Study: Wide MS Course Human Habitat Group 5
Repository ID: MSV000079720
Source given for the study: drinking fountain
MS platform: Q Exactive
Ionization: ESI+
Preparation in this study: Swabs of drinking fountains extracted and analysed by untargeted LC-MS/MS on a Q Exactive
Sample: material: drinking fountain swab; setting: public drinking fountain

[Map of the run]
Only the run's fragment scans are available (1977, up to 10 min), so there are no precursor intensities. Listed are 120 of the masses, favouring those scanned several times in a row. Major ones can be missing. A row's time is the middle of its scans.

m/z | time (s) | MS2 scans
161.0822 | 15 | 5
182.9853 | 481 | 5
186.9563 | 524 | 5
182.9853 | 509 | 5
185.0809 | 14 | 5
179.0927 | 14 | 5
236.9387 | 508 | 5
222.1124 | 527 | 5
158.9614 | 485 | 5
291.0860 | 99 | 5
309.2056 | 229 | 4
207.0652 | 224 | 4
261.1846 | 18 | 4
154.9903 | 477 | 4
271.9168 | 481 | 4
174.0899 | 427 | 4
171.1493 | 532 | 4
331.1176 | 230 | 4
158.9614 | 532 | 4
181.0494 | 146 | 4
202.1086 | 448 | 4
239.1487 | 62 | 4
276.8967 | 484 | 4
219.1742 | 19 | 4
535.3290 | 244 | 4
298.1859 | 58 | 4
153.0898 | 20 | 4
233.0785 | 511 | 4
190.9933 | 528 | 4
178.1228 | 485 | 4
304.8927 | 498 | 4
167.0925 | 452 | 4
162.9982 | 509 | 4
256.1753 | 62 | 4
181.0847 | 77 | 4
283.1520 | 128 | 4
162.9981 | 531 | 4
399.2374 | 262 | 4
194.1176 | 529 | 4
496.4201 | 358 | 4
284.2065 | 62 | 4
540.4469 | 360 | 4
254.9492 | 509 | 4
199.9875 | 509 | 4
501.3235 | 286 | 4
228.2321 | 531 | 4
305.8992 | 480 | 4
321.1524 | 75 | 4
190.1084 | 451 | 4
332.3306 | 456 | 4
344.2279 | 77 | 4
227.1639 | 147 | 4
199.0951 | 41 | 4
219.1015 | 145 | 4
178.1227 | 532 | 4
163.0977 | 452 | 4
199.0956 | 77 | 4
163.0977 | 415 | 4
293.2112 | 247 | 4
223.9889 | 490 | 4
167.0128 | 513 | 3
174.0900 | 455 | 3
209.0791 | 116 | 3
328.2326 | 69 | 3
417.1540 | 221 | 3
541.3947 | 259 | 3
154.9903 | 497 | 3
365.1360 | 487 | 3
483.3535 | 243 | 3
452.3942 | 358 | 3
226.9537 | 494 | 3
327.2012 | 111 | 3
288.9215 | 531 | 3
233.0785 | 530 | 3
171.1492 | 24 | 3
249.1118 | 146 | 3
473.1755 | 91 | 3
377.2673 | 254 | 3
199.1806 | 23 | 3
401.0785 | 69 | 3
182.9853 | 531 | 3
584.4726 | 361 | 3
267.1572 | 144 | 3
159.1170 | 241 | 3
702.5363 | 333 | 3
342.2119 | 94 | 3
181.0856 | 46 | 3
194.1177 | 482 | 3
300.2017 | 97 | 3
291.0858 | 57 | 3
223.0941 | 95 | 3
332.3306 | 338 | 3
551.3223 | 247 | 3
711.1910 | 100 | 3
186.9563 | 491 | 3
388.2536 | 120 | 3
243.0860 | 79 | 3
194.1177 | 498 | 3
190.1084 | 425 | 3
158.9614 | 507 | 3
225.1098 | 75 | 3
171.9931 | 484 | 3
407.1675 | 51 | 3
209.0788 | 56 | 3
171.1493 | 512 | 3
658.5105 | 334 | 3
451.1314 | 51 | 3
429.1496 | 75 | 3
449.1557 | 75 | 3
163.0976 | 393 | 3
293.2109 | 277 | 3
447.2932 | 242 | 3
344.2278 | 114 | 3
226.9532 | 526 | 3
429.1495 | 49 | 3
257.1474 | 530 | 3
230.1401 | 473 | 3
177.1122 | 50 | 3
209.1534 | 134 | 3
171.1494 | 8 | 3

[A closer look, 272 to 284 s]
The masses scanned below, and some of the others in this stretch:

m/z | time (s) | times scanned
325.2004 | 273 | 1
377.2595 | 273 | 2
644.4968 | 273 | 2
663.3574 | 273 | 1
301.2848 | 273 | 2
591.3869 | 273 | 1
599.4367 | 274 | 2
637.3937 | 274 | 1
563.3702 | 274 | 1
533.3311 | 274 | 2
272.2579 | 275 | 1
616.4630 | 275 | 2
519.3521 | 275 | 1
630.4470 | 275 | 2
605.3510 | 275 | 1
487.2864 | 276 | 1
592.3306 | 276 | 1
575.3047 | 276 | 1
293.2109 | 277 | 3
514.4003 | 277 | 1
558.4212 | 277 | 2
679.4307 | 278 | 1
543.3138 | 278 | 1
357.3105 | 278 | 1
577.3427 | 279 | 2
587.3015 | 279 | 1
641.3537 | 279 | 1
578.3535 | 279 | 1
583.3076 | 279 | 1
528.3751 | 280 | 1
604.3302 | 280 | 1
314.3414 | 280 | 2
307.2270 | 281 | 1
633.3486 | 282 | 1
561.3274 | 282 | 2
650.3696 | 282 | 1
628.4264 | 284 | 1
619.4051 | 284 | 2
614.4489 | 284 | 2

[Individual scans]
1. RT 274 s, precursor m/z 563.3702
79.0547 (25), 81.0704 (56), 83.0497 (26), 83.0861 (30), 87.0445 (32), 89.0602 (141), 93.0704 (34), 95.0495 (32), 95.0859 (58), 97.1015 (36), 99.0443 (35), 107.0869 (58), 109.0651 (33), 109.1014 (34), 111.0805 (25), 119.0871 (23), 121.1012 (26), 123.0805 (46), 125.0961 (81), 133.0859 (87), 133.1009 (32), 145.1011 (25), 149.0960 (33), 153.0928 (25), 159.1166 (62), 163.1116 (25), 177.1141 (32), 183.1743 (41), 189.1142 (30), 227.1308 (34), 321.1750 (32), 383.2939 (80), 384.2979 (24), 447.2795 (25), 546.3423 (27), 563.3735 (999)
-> Low-mass fragments fit 163.1116 C11H15O+, 159.1166 C12H15+, 149.0960 C10H13O+, 145.1011 C11H13+, 125.0961 C8H13O+, 123.0805 C8H11O+, 121.1012 C9H13+, 111.0805 C7H11O+, 109.1014 C8H13+, 109.0651 C7H9O+, 99.0443 C5H7O2+, 97.1015 C7H13+, 95.0859 C7H11+, 95.0495 C6H7O+, 93.0704 C7H9+, 89.0602 C4H9O2+, 87.0445 C4H7O2+, 83.0861 C6H11+, 83.0497 C5H7O+, 81.0704 C6H9+, 79.0547 C6H7+. Possible markers: 89.0602 (polyethylene glycol unit). Ranked ion formulas (unconfirmed): C31H51N2O7+, score 0.29.

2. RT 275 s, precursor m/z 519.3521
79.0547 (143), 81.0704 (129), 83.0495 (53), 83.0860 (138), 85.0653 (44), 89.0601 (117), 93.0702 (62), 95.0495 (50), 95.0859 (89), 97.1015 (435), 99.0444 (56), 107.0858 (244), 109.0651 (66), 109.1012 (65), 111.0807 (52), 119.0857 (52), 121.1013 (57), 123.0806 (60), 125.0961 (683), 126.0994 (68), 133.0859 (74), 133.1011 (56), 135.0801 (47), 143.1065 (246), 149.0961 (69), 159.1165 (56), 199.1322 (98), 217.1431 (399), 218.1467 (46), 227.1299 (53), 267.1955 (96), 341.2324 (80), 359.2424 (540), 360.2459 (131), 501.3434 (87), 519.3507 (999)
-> Tentative composition C27H51O9+.
Peak assignments: 79.0547: C6H7+; 81.0704: C6H9+; 83.0495: C5H7O+; 83.0860: C6H11+; 85.0653: C5H9O+; 89.0601: C4H9O2+; 93.0702: C7H9+; 95.0495: C6H7O+; 95.0859: C7H11+; 97.1015: C7H13+; 99.0444: C5H7O2+; 107.0858: C8H11+; 109.0651: C7H9O+; 109.1012: C8H13+; 111.0807: C7H11O+; 119.0857: C9H11+; 121.1013: C9H13+; 123.0806: C8H11O+; 125.0961: C8H13O+; 135.0801: C9H11O+; 143.1065: C8H15O2+; 149.0961: C10H13O+; 159.1165: C12H15+; 199.1322: C11H19O3+; 217.1431: C11H21O4+; 267.1955: C16H27O3+; 341.2324: C19H33O5+; 359.2424: C19H35O6+; 501.3434: C27H49O8+; 519.3507: C27H51O9+ precursor

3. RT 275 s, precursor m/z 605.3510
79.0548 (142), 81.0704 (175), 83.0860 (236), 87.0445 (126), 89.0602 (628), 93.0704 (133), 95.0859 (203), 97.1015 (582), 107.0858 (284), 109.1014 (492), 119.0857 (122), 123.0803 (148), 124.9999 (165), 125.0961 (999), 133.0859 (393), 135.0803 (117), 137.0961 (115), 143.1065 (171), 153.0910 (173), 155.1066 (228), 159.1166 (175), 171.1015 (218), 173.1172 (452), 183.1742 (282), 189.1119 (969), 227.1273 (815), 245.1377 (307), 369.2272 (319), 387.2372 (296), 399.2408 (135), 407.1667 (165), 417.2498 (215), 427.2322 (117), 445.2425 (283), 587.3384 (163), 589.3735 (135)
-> Tentative composition C30H53O12+. Confidence 0.51.
Peak assignments: 79.0548: C6H7+; 81.0704: C6H9+; 83.0860: C6H11+; 87.0445: C4H7O2+; 89.0602: C4H9O2+; 93.0704: C7H9+; 95.0859: C7H11+; 97.1015: C7H13+; 107.0858: C8H11+; 109.1014: C8H13+; 119.0857: C9H11+; 123.0803: C8H11O+; 125.0961: C8H13O+; 135.0803: C9H11O+; 137.0961: C9H13O+; 143.1065: C8H15O2+; 153.0910: C9H13O2+; 155.1066: C9H15O2+; 159.1166: C12H15+; 171.1015: C9H15O3+; 173.1172: C9H17O3+; 183.1742: C12H23O+; 189.1119: C9H17O4+; 227.1273: C12H19O4+; 245.1377: C12H21O5+; 369.2272: C20H33O6+; 387.2372: C20H35O7+; 417.2498: C21H37O8+; 427.2322: C22H35O8+; 445.2425: C22H37O9+

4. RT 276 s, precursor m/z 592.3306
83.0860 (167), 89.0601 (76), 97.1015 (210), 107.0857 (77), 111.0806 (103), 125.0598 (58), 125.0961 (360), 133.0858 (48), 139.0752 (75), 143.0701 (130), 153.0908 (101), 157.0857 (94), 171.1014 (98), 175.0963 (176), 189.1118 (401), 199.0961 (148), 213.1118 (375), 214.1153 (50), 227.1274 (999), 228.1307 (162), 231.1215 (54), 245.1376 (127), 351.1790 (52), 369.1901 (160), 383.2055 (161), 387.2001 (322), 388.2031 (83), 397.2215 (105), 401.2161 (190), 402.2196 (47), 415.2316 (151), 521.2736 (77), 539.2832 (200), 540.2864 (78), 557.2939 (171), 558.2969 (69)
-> Tentative composition C28H50NO12+.
Peak assignments: 83.0860: C6H11+; 89.0601: C4H9O2+; 97.1015: C7H13+; 107.0857: C8H11+; 111.0806: C7H11O+; 125.0598: C7H9O2+; 125.0961: C8H13O+; 139.0752: C8H11O2+; 143.0701: C7H11O3+; 153.0908: C9H13O2+; 157.0857: C8H13O3+; 171.1014: C9H15O3+; 175.0963: C8H15O4+; 189.1118: C9H17O4+; 199.0961: C10H15O4+; 213.1118: C11H17O4+; 227.1274: C12H19O4+; 245.1376: C12H21O5+; 369.1901: C19H29O7+; 383.2055: C20H31O7+; 387.2001: C19H31O8+; 397.2215: C21H33O7+; 401.2161: C20H33O8+; 415.2316: C21H35O8+; 521.2736: C28H41O9+; 539.2832: C28H43O10+; 557.2939: C28H45O11+

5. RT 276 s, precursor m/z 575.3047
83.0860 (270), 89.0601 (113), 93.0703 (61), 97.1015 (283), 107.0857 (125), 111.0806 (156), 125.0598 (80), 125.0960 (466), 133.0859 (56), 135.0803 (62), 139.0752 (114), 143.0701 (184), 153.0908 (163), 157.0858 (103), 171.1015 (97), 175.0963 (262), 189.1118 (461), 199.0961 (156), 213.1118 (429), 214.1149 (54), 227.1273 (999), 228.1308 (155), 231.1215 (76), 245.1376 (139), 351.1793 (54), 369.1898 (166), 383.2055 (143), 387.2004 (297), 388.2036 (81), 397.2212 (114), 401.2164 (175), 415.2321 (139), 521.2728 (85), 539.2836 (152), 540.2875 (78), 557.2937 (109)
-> Tentative composition C28H47O12+.
Peak assignments: 83.0860: C6H11+; 89.0601: C4H9O2+; 93.0703: C7H9+; 97.1015: C7H13+; 107.0857: C8H11+; 111.0806: C7H11O+; 125.0598: C7H9O2+; 125.0960: C8H13O+; 135.0803: C9H11O+; 139.0752: C8H11O2+; 143.0701: C7H11O3+; 153.0908: C9H13O2+; 157.0858: C8H13O3+; 171.1015: C9H15O3+; 175.0963: C8H15O4+; 189.1118: C9H17O4+; 199.0961: C10H15O4+; 213.1118: C11H17O4+; 227.1273: C12H19O4+; 245.1376: C12H21O5+; 351.1793: C19H27O6+; 369.1898: C19H29O7+; 383.2055: C20H31O7+; 387.2004: C19H31O8+; 397.2212: C21H33O7+; 401.2164: C20H33O8+; 415.2321: C21H35O8+; 521.2728: C28H41O9+; 539.2836: C28H43O10+; 557.2937: C28H45O11+

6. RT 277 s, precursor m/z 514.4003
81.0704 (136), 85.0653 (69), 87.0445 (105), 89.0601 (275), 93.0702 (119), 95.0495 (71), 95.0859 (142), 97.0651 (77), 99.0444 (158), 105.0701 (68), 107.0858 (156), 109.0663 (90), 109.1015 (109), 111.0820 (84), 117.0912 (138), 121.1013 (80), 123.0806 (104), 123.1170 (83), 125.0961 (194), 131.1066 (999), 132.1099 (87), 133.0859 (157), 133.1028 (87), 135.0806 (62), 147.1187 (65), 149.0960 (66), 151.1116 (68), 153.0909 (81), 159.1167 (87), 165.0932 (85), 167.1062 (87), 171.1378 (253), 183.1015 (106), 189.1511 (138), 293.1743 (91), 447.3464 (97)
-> Low-mass fragments fit 159.1167 C12H15+, 151.1116 C10H15O+, 149.0960 C10H13O+, 135.0806 C9H11O+, 131.1066 C7H15O2+, 125.0961 C8H13O+, 123.1170 C9H15+, 123.0806 C8H11O+, 121.1013 C9H13+, 117.0912 C6H13O2+, 109.1015 C8H13+, 107.0858 C8H11+, 105.0701 C8H9+, 99.0444 C5H7O2+, 97.0651 C6H9O+, 95.0859 C7H11+, 95.0495 C6H7O+, 93.0702 C7H9+, 89.0601 C4H9O2+, 87.0445 C4H7O2+, 85.0653 C5H9O+, 81.0704 C6H9+. Possible markers: 89.0601 (polyethylene glycol unit).

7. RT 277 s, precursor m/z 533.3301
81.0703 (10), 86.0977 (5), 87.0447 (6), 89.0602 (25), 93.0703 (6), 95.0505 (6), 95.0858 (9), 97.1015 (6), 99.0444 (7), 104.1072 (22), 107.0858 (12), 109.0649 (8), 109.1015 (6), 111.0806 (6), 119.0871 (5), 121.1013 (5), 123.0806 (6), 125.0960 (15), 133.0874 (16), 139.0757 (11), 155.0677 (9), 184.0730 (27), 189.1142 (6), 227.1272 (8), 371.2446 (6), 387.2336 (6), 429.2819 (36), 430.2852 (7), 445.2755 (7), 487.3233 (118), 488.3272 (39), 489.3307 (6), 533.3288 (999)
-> Low-mass fragments fit 139.0757 C8H11O2+, 125.0960 C8H13O+, 123.0806 C8H11O+, 111.0806 C7H11O+, 109.1015 C8H13+, 109.0649 C7H9O+, 107.0858 C8H11+, 104.1072 C5H14NO+, 99.0444 C5H7O2+, 97.1015 C7H13+, 95.0858 C7H11+, 93.0703 C7H9+, 89.0602 C4H9O2+, 81.0703 C6H9+. Possible markers: 104.1072 (choline), 89.0602 (polyethylene glycol unit).

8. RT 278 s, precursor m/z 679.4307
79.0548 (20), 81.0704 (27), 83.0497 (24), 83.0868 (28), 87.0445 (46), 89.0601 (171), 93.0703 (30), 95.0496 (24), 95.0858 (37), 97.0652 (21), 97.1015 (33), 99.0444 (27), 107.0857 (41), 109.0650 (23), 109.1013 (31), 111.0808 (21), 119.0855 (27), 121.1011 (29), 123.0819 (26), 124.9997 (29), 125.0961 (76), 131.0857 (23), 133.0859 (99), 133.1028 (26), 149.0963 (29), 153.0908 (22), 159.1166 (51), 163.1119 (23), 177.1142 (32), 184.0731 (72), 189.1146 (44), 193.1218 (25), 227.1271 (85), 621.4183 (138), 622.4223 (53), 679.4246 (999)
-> Low-mass fragments fit 163.1119 C11H15O+, 159.1166 C12H15+, 149.0963 C10H13O+, 131.0857 C10H11+, 125.0961 C8H13O+, 121.1011 C9H13+, 119.0855 C9H11+, 111.0808 C7H11O+, 109.1013 C8H13+, 109.0650 C7H9O+, 107.0857 C8H11+, 99.0444 C5H7O2+, 97.1015 C7H13+, 97.0652 C6H9O+, 95.0858 C7H11+, 95.0496 C6H7O+, 93.0703 C7H9+, 89.0601 C4H9O2+, 87.0445 C4H7O2+, 83.0497 C5H7O+, 81.0704 C6H9+, 79.0548 C6H7+. Possible markers: 89.0601 (polyethylene glycol unit).

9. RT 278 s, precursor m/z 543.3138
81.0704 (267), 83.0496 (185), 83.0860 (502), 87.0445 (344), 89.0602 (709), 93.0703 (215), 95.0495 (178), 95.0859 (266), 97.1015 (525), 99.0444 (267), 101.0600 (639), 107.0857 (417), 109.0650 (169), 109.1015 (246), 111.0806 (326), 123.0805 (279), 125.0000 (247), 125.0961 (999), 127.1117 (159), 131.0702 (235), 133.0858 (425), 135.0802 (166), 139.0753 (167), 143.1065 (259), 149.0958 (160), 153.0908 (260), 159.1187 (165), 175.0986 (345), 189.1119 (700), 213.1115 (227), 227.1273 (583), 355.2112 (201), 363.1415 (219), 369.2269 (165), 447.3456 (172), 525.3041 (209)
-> Tentative composition C28H47O10+. Confidence 0.88.
Peak assignments: 81.0704: C6H9+; 83.0496: C5H7O+; 83.0860: C6H11+; 87.0445: C4H7O2+; 89.0602: C4H9O2+; 93.0703: C7H9+; 95.0495: C6H7O+; 95.0859: C7H11+; 97.1015: C7H13+; 99.0444: C5H7O2+; 101.0600: C5H9O2+; 107.0857: C8H11+; 109.0650: C7H9O+; 109.1015: C8H13+; 111.0806: C7H11O+; 123.0805: C8H11O+; 125.0961: C8H13O+; 127.1117: C8H15O+; 131.0702: C6H11O3+; 135.0802: C9H11O+; 139.0753: C8H11O2+; 143.1065: C8H15O2+; 149.0958: C10H13O+; 153.0908: C9H13O2+; 189.1119: C9H17O4+; 213.1115: C11H17O4+; 227.1273: C12H19O4+; 355.2112: C19H31O6+; 369.2269: C20H33O6+; 525.3041: C28H45O9+

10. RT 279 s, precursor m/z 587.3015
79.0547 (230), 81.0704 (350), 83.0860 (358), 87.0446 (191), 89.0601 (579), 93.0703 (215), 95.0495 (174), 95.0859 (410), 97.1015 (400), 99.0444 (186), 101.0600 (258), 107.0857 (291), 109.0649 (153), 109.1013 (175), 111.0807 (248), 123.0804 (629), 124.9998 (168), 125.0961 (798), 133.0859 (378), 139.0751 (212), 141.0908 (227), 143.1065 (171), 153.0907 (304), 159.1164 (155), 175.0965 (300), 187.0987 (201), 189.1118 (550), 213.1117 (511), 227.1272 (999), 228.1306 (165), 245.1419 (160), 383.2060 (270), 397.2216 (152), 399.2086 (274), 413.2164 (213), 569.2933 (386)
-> Losses from the precursor: H2O to 569.2933. Low-mass fragments fit 159.1164 C12H15+, 143.1065 C8H15O2+, 141.0908 C8H13O2+, 125.0961 C8H13O+, 123.0804 C8H11O+, 111.0807 C7H11O+, 109.1013 C8H13+, 109.0649 C7H9O+, 107.0857 C8H11+, 101.0600 C5H9O2+, 99.0444 C5H7O2+, 97.1015 C7H13+, 95.0859 C7H11+, 95.0495 C6H7O+, 93.0703 C7H9+, 89.0601 C4H9O2+, 87.0446 C4H7O2+, 83.0860 C6H11+, 81.0704 C6H9+, 79.0547 C6H7+. Possible markers: 89.0601 (polyethylene glycol unit). Ranked ion formulas (unconfirmed): C27H48NaO12+, score 0.12.

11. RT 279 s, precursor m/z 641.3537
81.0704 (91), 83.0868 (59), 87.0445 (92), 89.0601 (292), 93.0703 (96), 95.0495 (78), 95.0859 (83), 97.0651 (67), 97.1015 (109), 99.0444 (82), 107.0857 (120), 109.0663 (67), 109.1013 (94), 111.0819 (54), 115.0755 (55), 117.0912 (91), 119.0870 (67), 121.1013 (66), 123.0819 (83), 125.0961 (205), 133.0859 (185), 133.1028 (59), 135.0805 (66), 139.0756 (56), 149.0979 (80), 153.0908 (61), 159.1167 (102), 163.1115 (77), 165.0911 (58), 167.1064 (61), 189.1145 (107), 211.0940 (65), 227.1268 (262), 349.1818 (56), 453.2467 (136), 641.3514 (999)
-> Low-mass fragments fit 159.1167 C12H15+, 135.0805 C9H11O+, 125.0961 C8H13O+, 121.1013 C9H13+, 117.0912 C6H13O2+, 115.0755 C6H11O2+, 109.1013 C8H13+, 107.0857 C8H11+, 99.0444 C5H7O2+, 97.1015 C7H13+, 97.0651 C6H9O+, 95.0859 C7H11+, 95.0495 C6H7O+, 93.0703 C7H9+, 89.0601 C4H9O2+, 87.0445 C4H7O2+, 81.0704 C6H9+. Possible markers: 89.0601 (polyethylene glycol unit).

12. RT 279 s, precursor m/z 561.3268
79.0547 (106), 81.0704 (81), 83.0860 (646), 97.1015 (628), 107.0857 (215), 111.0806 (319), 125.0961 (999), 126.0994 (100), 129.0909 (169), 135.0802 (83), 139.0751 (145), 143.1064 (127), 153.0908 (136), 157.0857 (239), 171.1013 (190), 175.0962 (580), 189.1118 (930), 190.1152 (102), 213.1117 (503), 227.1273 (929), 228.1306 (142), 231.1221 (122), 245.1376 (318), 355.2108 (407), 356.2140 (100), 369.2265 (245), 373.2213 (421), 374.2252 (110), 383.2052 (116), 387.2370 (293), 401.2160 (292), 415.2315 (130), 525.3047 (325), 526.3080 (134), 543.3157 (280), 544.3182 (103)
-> Tentative composition C28H49O11+.
Peak assignments: 79.0547: C6H7+; 81.0704: C6H9+; 83.0860: C6H11+; 97.1015: C7H13+; 107.0857: C8H11+; 111.0806: C7H11O+; 125.0961: C8H13O+; 129.0909: C7H13O2+; 135.0802: C9H11O+; 139.0751: C8H11O2+; 143.1064: C8H15O2+; 153.0908: C9H13O2+; 157.0857: C8H13O3+; 171.1013: C9H15O3+; 175.0962: C8H15O4+; 189.1118: C9H17O4+; 213.1117: C11H17O4+; 227.1273: C12H19O4+; 231.1221: C11H19O5+; 245.1376: C12H21O5+; 355.2108: C19H31O6+; 369.2265: C20H33O6+; 373.2213: C19H33O7+; 383.2052: C20H31O7+; 387.2370: C20H35O7+; 401.2160: C20H33O8+; 415.2315: C21H35O8+; 525.3047: C28H45O9+; 543.3157: C28H47O10+

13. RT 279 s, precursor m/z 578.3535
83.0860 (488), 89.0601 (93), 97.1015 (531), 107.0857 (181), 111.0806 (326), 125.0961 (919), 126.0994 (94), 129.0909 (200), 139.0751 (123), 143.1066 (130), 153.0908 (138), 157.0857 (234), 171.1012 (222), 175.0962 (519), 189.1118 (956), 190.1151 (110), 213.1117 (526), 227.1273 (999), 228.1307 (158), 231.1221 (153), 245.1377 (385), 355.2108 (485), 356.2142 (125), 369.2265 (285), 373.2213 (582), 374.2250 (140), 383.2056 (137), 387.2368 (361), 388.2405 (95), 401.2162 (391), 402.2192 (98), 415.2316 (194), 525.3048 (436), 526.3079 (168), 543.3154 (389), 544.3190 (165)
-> Tentative composition C28H52NO11+.
Peak assignments: 83.0860: C6H11+; 89.0601: C4H9O2+; 97.1015: C7H13+; 107.0857: C8H11+; 111.0806: C7H11O+; 125.0961: C8H13O+; 129.0909: C7H13O2+; 139.0751: C8H11O2+; 143.1066: C8H15O2+; 153.0908: C9H13O2+; 157.0857: C8H13O3+; 171.1012: C9H15O3+; 175.0962: C8H15O4+; 189.1118: C9H17O4+; 213.1117: C11H17O4+; 227.1273: C12H19O4+; 231.1221: C11H19O5+; 245.1377: C12H21O5+; 355.2108: C19H31O6+; 369.2265: C20H33O6+; 373.2213: C19H33O7+; 387.2368: C20H35O7+; 401.2162: C20H33O8+; 415.2316: C21H35O8+; 525.3048: C28H45O9+; 543.3154: C28H47O10+

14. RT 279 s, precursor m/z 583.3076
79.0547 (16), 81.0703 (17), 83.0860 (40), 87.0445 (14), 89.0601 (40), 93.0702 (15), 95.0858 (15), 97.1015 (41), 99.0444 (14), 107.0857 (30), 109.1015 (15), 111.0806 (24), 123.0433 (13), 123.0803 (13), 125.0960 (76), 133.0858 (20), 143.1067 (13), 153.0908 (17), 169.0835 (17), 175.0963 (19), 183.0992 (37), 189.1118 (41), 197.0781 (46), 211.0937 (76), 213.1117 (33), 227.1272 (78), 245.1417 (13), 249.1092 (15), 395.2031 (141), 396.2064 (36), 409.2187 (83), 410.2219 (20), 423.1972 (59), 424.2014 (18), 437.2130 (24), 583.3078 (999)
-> Tentative composition C28H48NaO11+. Confidence 0.57.
Peak assignments: 79.0547: C6H7+; 81.0703: C6H9+; 83.0860: C6H11+; 87.0445: C4H7O2+; 89.0601: C4H9O2+; 93.0702: C7H9+; 95.0858: C7H11+; 97.1015: C7H13+; 99.0444: C5H7O2+; 107.0857: C8H11+; 109.1015: C8H13+; 111.0806: C7H11O+; 123.0433: C7H7O2+; 123.0803: C8H11O+; 125.0960: C8H13O+; 143.1067: C8H15O2+; 153.0908: C9H13O2+; 169.0835: C7H14NaO3+; 175.0963: C8H15O4+; 183.0992: C8H16NaO3+; 189.1118: C9H17O4+; 197.0781: C8H14NaO4+; 211.0937: C9H16NaO4+; 213.1117: C11H17O4+; 227.1272: C12H19O4+; 249.1092: C12H18NaO4+; 395.2031: C19H32NaO7+; 409.2187: C20H34NaO7+; 423.1972: C20H32NaO8+; 437.2130: C21H34NaO8+; 583.3078: C28H48NaO11+ precursor

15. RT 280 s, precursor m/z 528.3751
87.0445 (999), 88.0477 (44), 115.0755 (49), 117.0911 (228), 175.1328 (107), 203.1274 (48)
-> Low-mass fragments fit 117.0911 C6H13O2+, 87.0445 C4H7O2+. Ranked ion formulas (unconfirmed): C25H54NO10+, score 0.11.

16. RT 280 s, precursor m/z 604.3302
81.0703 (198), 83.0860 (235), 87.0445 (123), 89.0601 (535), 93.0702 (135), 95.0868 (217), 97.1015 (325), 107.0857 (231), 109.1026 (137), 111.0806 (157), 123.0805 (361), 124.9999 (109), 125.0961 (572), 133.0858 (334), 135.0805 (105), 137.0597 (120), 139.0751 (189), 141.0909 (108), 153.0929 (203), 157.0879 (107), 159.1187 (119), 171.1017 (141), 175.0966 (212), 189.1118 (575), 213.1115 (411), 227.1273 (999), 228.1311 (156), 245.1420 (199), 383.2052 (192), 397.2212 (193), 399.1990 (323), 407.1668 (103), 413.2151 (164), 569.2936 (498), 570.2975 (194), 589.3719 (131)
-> Losses from the precursor: H2O + NH3 to 569.2936. Low-mass fragments fit 171.1017 C9H15O3+, 141.0909 C8H13O2+, 135.0805 C9H11O+, 125.0961 C8H13O+, 123.0805 C8H11O+, 111.0806 C7H11O+, 107.0857 C8H11+, 97.1015 C7H13+, 93.0702 C7H9+, 89.0601 C4H9O2+, 87.0445 C4H7O2+, 83.0860 C6H11+, 81.0703 C6H9+. Possible markers: 89.0601 (polyethylene glycol unit).

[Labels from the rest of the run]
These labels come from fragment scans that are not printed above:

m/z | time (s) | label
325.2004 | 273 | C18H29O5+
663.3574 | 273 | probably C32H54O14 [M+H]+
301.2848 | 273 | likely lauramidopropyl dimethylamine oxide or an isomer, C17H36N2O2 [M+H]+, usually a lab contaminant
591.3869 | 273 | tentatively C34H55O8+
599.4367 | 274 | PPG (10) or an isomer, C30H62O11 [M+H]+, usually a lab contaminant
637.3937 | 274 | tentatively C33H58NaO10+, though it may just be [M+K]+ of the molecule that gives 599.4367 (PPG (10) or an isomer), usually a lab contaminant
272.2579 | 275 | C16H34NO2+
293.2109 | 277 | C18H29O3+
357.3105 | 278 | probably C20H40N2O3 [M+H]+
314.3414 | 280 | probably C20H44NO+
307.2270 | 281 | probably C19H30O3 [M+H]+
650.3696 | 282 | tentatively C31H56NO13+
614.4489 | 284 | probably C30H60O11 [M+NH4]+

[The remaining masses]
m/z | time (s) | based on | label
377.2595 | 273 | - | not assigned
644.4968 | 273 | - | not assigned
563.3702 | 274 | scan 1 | not assigned
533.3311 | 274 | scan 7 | not assigned
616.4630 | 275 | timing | probably [M+NH4]+ of the molecule that gives 599.4367 (PPG (10) or an isomer), usually a lab contaminant
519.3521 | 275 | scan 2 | tentatively C27H51O9+
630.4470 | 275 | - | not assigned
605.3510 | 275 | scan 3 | tentatively C30H53O12+
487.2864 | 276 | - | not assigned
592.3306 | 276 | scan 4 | tentatively C28H50NO12+
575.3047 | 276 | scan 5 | tentatively C28H47O12+
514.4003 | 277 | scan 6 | not assigned
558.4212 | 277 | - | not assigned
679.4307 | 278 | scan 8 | not assigned
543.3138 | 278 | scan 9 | tentatively C28H47O10+
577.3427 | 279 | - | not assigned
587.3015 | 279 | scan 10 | not assigned
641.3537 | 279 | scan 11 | not assigned
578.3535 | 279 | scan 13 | tentatively C28H52NO11+
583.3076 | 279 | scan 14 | tentatively C28H48NaO11+
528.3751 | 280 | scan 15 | not assigned
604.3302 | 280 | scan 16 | not assigned
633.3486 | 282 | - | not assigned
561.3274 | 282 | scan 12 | tentatively C28H49O11+
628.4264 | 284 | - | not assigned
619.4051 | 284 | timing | probably [M+Na]+ of the molecule that gives 614.4489 (C30H60O11)

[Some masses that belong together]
- At 274 s, 2 masses probably come from one molecule, PPG (10) or an isomer (C30H62O11), usually a lab contaminant: 599.4367 [M+H]+ and 616.4630 [M+NH4]+.
- At 284 s, 2 masses probably come from one molecule, C30H60O11: 614.4489 [M+NH4]+ and 619.4051 [M+Na]+.